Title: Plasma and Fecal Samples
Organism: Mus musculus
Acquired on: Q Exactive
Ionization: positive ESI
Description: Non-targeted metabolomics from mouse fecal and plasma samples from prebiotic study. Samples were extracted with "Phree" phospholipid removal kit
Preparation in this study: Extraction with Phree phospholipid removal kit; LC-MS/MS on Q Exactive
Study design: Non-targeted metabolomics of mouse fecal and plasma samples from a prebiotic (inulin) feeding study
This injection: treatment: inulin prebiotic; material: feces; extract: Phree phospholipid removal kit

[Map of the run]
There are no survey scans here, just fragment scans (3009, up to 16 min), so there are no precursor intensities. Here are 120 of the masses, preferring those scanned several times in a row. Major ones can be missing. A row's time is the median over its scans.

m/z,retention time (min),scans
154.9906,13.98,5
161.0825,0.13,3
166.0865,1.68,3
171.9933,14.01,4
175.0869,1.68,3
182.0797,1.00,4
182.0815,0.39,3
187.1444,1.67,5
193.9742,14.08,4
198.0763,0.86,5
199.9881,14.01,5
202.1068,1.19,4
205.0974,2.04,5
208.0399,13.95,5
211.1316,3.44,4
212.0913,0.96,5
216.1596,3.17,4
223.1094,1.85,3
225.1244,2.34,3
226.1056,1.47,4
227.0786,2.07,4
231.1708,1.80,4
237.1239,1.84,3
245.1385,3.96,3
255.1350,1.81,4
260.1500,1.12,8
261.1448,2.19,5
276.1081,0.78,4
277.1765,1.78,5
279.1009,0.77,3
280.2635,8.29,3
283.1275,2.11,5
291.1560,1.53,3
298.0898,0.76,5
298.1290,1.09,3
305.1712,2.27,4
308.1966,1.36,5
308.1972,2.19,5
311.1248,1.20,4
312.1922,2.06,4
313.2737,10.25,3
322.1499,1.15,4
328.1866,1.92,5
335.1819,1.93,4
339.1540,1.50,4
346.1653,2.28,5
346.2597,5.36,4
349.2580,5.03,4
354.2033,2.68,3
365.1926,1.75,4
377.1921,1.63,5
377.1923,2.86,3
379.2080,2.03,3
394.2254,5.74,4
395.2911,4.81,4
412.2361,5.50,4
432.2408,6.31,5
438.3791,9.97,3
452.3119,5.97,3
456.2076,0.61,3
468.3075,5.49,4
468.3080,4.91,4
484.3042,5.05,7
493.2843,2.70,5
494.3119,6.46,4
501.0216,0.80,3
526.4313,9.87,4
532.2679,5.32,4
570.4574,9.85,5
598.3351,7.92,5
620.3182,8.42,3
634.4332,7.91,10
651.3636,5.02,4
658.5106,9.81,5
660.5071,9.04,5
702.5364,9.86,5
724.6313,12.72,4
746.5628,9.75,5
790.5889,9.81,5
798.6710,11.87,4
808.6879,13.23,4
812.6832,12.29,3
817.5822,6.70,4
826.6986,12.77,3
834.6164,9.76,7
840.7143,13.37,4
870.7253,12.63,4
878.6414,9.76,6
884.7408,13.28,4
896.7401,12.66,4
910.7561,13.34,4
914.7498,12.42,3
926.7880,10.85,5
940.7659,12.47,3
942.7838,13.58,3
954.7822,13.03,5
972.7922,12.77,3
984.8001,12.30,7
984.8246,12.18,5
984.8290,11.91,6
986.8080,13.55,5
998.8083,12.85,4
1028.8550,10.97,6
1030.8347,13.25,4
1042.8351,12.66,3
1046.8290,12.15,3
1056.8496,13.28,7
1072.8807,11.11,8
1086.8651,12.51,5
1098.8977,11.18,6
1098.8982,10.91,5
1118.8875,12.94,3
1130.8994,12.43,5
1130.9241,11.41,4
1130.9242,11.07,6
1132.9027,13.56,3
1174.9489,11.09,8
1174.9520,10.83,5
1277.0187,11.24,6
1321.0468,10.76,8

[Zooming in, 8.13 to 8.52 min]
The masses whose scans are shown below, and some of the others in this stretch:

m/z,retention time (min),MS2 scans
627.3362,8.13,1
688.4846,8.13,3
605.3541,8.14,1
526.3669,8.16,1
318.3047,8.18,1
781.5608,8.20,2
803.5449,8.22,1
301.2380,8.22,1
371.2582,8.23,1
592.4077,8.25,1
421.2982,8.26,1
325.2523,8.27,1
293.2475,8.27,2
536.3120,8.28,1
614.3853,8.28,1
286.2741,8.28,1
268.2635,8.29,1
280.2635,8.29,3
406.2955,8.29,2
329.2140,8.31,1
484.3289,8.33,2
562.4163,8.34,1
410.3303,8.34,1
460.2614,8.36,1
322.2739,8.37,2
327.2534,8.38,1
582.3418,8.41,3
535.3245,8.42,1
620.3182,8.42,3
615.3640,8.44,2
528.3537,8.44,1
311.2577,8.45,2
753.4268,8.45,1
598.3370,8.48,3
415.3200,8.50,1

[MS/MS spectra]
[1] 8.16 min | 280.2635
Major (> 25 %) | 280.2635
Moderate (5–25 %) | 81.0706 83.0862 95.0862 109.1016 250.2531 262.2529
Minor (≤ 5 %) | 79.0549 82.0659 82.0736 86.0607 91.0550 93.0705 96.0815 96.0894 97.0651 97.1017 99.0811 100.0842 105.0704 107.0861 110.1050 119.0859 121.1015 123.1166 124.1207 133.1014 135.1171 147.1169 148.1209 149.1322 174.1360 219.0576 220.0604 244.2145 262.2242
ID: Tentatively the lipid SPB 18:2;O2 (C18H35NO2, [M+H-H2O]+). Estimated probability 0.58.
Annotated peaks:
  79.0549 C6H7+
  81.0706 C6H9+
  82.0659 C5H8N+
  83.0862 C6H11+
  86.0607 C4H8NO+
  91.0550 C7H7+
  93.0705 C7H9+
  95.0862 C7H11+
  96.0815 C6H10N+
  97.0651 C6H9O+
  97.1017 C7H13+
  99.0811 C6H11O+
  105.0704 C8H9+
  107.0861 C8H11+
  109.1016 C8H13+
  119.0859 C9H11+
  121.1015 C9H13+
  123.1166 C9H15+
  133.1014 C10H13+
  135.1171 C10H15+
  147.1169 C11H15+
  149.1322 C11H17+
  250.2531 C17H32N+ loss of CH2O
  262.2529 C18H32N+ loss of H2O
  280.2635 precursor

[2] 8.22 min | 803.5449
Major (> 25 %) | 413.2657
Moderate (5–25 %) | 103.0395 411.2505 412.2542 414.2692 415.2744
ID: Ion formula C48H76NaO8+; adduct and structure open. Estimated probability 1.00. Class: Steroids and steroid derivatives.
Annotated peaks:
  103.0395 C4H7O3+
  411.2505 C24H36NaO4+
  413.2657 C24H38NaO4+

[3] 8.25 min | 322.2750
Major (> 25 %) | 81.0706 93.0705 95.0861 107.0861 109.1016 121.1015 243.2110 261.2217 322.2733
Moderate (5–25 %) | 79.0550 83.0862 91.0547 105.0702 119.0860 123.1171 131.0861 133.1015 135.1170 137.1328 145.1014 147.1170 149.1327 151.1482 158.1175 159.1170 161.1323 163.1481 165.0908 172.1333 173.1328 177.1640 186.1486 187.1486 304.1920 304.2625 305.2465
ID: Tentatively the lipid NAE 18:3 (C20H35NO2, [M+H]+). Estimated probability 0.57.
Annotated peaks:
  79.0550 C6H7+
  81.0706 C6H9+
  83.0862 C6H11+
  91.0547 C7H7+
  93.0705 C7H9+
  95.0861 C7H11+
  105.0702 C8H9+
  107.0861 C8H11+
  109.1016 C8H13+
  119.0860 C9H11+
  121.1015 C9H13+
  123.1171 C9H15+
  131.0861 C10H11+
  133.1015 C10H13+
  135.1170 C10H15+
  137.1328 C10H17+
  145.1014 C11H13+
  147.1170 C11H15+
  149.1327 C11H17+
  151.1482 C11H19+
  158.1175 C8H16NO2+
  159.1170 C12H15+
  161.1323 C12H17+
  163.1481 C12H19+
  165.0908 C10H13O2+
  172.1333 C9H18NO2+
  173.1328 C13H17+
  177.1640 C13H21+
  186.1486 C10H20NO2+
  243.2110 C18H27+
  261.2217 C18H29O+ loss of C2H7NO
  304.2625 C20H34NO+ loss of H2O
  322.2733 precursor

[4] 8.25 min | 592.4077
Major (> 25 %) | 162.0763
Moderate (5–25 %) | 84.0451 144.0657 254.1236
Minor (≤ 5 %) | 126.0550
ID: By mass alone: 144.0657 C6H10NO3+, 84.0451 C4H6NO+. Formula candidates: C30H58NO10+, score 0.16.

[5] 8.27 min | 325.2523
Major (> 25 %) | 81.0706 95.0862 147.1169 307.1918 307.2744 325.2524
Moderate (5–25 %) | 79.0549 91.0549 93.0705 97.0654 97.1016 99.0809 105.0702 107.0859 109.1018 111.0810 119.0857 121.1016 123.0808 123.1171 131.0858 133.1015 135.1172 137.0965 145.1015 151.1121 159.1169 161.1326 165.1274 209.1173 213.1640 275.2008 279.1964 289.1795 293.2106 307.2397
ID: Ion formula C23H33O+; adduct and structure open. This scan alone may not settle the call. Estimated probability 0.96.
Annotated peaks:
  79.0549 C6H7+
  81.0706 C6H9+
  91.0549 C7H7+
  93.0705 C7H9+
  95.0862 C7H11+
  97.0654 C6H9O+
  97.1016 C7H13+
  99.0809 C6H11O+
  105.0702 C8H9+
  107.0859 C8H11+
  109.1018 C8H13+
  111.0810 C7H11O+
  119.0857 C9H11+
  121.1016 C9H13+
  123.0808 C8H11O+
  123.1171 C9H15+
  131.0858 C10H11+
  133.1015 C10H13+
  135.1172 C10H15+
  137.0965 C9H13O+
  145.1015 C11H13+
  147.1169 C11H15+
  151.1121 C10H15O+
  159.1169 C12H15+
  161.1326 C12H17+
  165.1274 C11H17O+
  213.1640 C16H21+
  325.2524 precursor

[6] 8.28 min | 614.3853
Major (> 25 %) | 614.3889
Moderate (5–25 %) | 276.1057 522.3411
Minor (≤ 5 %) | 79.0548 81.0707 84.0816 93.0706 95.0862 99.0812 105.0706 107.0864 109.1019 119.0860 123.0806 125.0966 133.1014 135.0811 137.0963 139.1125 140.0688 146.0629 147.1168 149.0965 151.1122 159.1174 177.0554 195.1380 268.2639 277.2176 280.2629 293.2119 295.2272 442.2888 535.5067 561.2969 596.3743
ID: Mass differences fit H2O to 596.3743. By mass alone: 159.1174 C12H15+, 151.1122 C10H15O+, 149.0965 C10H13O+, 147.1168 C11H15+, 139.1125 C9H15O+, 137.0963 C9H13O+, 135.0811 C9H11O+, 133.1014 C10H13+, 125.0966 C8H13O+, 123.0806 C8H11O+, 119.0860 C9H11+, 109.1019 C8H13+, 107.0864 C8H11+, 105.0706 C8H9+, 99.0812 C6H11O+, 95.0862 C7H11+, 93.0706 C7H9+, 84.0816 C5H10N+, 81.0707 C6H9+, 79.0548 C6H7+.

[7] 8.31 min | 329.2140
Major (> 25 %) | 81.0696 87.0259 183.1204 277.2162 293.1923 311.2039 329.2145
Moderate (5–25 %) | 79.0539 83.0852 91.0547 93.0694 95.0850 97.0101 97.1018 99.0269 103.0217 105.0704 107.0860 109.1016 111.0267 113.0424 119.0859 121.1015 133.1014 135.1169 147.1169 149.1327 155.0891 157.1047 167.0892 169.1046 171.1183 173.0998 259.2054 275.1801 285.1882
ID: Ion formula C18H33O3S+; adduct and structure open. Estimated probability 0.91.
Annotated peaks:
  79.0539 C6H7+
  81.0696 C6H9+
  83.0852 C6H11+
  87.0259 C4H7S+
  91.0547 C7H7+
  93.0694 C7H9+
  95.0850 C7H11+
  97.0101 C5H5S+
  97.1018 C7H13+
  99.0269 C5H7S+
  103.0217 C4H7OS+
  105.0704 C8H9+
  107.0860 C8H11+
  109.1016 C8H13+
  111.0267 C6H7S+
  113.0424 C6H9S+
  119.0859 C9H11+
  121.1015 C9H13+
  133.1014 C10H13+
  135.1169 C10H15+
  147.1169 C11H15+
  149.1327 C11H17+
  155.0891 C9H15S+
  157.1047 C9H17S+
  167.0892 C10H15S+
  169.1046 C10H17S+
  173.0998 C9H17OS+
  183.1204 C11H19S+
  259.2054 C18H27O+
  277.2162 C18H29O2+
  285.1882 C16H29O2S+ loss of C2H4O
  311.2039 C18H31O2S+ loss of H2O
  329.2145 precursor

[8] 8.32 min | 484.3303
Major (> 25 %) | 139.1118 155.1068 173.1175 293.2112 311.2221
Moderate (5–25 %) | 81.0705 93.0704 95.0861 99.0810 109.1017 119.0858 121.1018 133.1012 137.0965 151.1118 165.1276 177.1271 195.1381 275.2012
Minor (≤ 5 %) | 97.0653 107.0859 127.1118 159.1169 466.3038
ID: By mass alone: 137.0965 C9H13O+, 133.1012 C10H13+, 121.1018 C9H13+, 119.0858 C9H11+, 109.1017 C8H13+, 99.0810 C6H11O+, 95.0861 C7H11+, 93.0704 C7H9+, 81.0705 C6H9+.

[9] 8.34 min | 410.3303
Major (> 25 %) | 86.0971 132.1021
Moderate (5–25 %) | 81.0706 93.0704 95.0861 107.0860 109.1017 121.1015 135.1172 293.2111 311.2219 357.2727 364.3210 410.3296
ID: By mass alone: 135.1172 C10H15+, 132.1021 C6H14NO2+, 121.1015 C9H13+, 109.1017 C8H13+, 107.0860 C8H11+, 95.0861 C7H11+, 93.0704 C7H9+, 86.0971 C5H12N+, 81.0706 C6H9+. Commonly read as 86.0971 (leucine or isoleucine immonium), though other structures fit.

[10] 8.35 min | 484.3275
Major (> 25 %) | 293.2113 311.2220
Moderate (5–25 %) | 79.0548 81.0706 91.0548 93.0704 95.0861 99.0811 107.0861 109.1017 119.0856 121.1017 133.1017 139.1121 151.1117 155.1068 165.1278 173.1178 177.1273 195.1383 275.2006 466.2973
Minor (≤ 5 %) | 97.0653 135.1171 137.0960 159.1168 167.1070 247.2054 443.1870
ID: Formula candidates: C26H46NO7+, score 0.83. Under C26H46NO7+: assigned product ions: 311.2220 C18H31O4+, 293.2113 C18H29O3+, 275.2006 C18H27O2+, 247.2054 C17H27O+, 195.1383 C12H19O2+, 177.1273 C12H17O+, 173.1178 C9H17O3+, 167.1070 C10H15O2+, 165.1278 C11H17O+, 159.1168 C12H15+, 155.1068 C9H15O2+, 151.1117 C10H15O+, 139.1121 C9H15O+, 137.0960 C9H13O+, 135.1171 C10H15+, 133.1017 C10H13+, 121.1017 C9H13+, 119.0856 C9H11+, 109.1017 C8H13+, 107.0861 C8H11+, 99.0811 C6H11O+, 97.0653 C6H9O+, 95.0861 C7H11+, 93.0704 C7H9+, 91.0548 C7H7+, 81.0706 C6H9+, 79.0548 C6H7+.

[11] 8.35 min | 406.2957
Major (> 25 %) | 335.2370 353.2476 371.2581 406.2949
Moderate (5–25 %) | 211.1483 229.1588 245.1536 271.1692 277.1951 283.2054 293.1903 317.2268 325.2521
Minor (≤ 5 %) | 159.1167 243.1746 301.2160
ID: [M+NH4]+ of C24H36O4; a weak lead is 3,12-Diketocholanic acid, CC(CCC(=O)O)C1CCC2C3CCC4CC(=O)CCC4(C)C3CC(=O)C12C or something close to it. Estimated probability 0.51.
Annotated peaks:
  159.1167 C12H15+
  211.1483 C16H19+
  229.1588 C16H21O+
  243.1746 C17H23O+
  245.1536 C16H21O2+
  277.1951 C21H25+
  293.1903 C21H25O+
  301.2160 C20H29O2+
  317.2268 C24H29+
  325.2521 C23H33O+
  335.2370 C24H31O+
  353.2476 C24H33O2+ loss of 2 H2O + NH3
  371.2581 C24H35O3+ loss of H2O + NH3
  406.2949 precursor
Chance of each structure for C24H36O4 [M+NH4]+:
  3,12-Diketocholanic acid, CC(CCC(=O)O)C1CCC2C3CCC4CC(=O)CCC4(C)C3CC(=O)C12C 42%
  3,7-Diketocholanic acid, CC(CCC(=O)O)C1CCC2C3C(=O)CC4CC(=O)CCC4(C)C3CCC12C 11%
  3,6-Diketocholanic acid, CC(CCC(=O)O)C1CCC2C3CC(=O)C4CC(=O)CCC4(C)C3CCC12C 5%
  3beta-Hydroxy-19-oxochol-5-en-24-oic Acid, CC(CCC(=O)O)C1CCC2C3CC=C4CC(O)CCC4(C=O)C3CCC12C 5%
  7,12-Dioxo-5beta-cholan-24-oic acid, CC(CCC(=O)O)C1CCC2C3C(=O)CC4CCCCC4(C)C3CC(=O)C12C 4%
  none of these 33%

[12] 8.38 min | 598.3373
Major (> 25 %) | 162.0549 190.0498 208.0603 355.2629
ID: Formula candidates: C34H48NO8+, score 0.77; C27H53NO11P+, score 0.09. Under C34H48NO8+: assigned ions: 355.2629 C24H35O2+, 208.0603 C10H10NO4+, 190.0498 C10H8NO3+, 162.0549 C9H8NO2+. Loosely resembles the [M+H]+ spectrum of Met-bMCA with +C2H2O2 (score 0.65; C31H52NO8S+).

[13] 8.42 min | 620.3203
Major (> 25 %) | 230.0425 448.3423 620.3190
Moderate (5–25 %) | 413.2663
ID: Formula candidates: C29H51NO11P+, score 0.64. If right, neutral C29H50NO11P, [M+H]+. Under C29H51NO11P+: fragments: 448.3423 C27H46NO4+, 413.2663 C19H42O7P+, 230.0425 C5H13NO7P+.

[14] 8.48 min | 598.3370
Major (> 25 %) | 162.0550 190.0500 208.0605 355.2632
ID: Formula candidates: C34H48NO8+, score 0.71. Under C34H48NO8+: fragments: 355.2632 C24H35O2+, 208.0605 C10H10NO4+, 190.0500 C10H8NO3+, 162.0550 C9H8NO2+.

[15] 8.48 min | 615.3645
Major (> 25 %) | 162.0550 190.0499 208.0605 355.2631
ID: Ion formula probably C34H51N2O8+. Estimated probability 0.65.
Annotated peaks:
  162.0550 C9H8NO2+
  190.0499 C10H8NO3+
  208.0605 C10H10NO4+
  355.2631 C24H35O2+

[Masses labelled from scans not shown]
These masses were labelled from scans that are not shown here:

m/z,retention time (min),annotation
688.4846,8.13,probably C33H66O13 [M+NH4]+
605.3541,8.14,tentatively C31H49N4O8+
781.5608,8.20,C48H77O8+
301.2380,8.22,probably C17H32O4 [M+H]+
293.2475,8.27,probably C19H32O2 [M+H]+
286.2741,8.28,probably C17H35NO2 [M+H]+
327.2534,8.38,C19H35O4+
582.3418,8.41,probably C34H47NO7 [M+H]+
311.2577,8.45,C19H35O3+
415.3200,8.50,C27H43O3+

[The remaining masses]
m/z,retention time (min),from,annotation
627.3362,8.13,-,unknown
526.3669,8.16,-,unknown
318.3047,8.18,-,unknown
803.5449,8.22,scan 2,C48H76NaO8+
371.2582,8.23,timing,"probably [M+H-H2O]+ of the molecule that gives 406.2955 (tentatively 3,12-Diketocholanic acid or an isomer)"
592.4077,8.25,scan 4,unknown
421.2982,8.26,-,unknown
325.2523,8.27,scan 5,probably C23H33O+
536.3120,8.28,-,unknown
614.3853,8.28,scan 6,unknown
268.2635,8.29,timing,probably [M+H-H2O]+ of the molecule that gives 286.2741 (C17H35NO2)
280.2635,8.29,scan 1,"tentatively SPB 18:2;O2, C18H35NO2 [M+H-H2O]+"
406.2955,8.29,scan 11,"tentatively 3,12-Diketocholanic acid or an isomer, C24H36O4 [M+NH4]+"
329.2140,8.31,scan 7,C18H33O3S+
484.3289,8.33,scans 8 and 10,unknown
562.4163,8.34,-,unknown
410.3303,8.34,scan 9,unknown
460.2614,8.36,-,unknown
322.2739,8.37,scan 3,"tentatively NAE 18:3, C20H35NO2 [M+H]+"
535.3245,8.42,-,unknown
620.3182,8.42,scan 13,unknown
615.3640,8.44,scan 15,tentatively C34H51N2O8+
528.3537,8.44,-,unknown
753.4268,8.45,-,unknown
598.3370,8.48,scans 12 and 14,unknown

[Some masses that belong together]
- At 8.28 min, 2 masses probably come from one molecule, C17H35NO2: 286.2741 [M+H]+ and 268.2635 [M+H-H2O]+.
- At 8.29 min, 2 masses probably come from one molecule, tentatively 3,12-Diketocholanic acid or an isomer (C24H36O4): 406.2955 [M+NH4]+ and 371.2582 [M+H-H2O]+.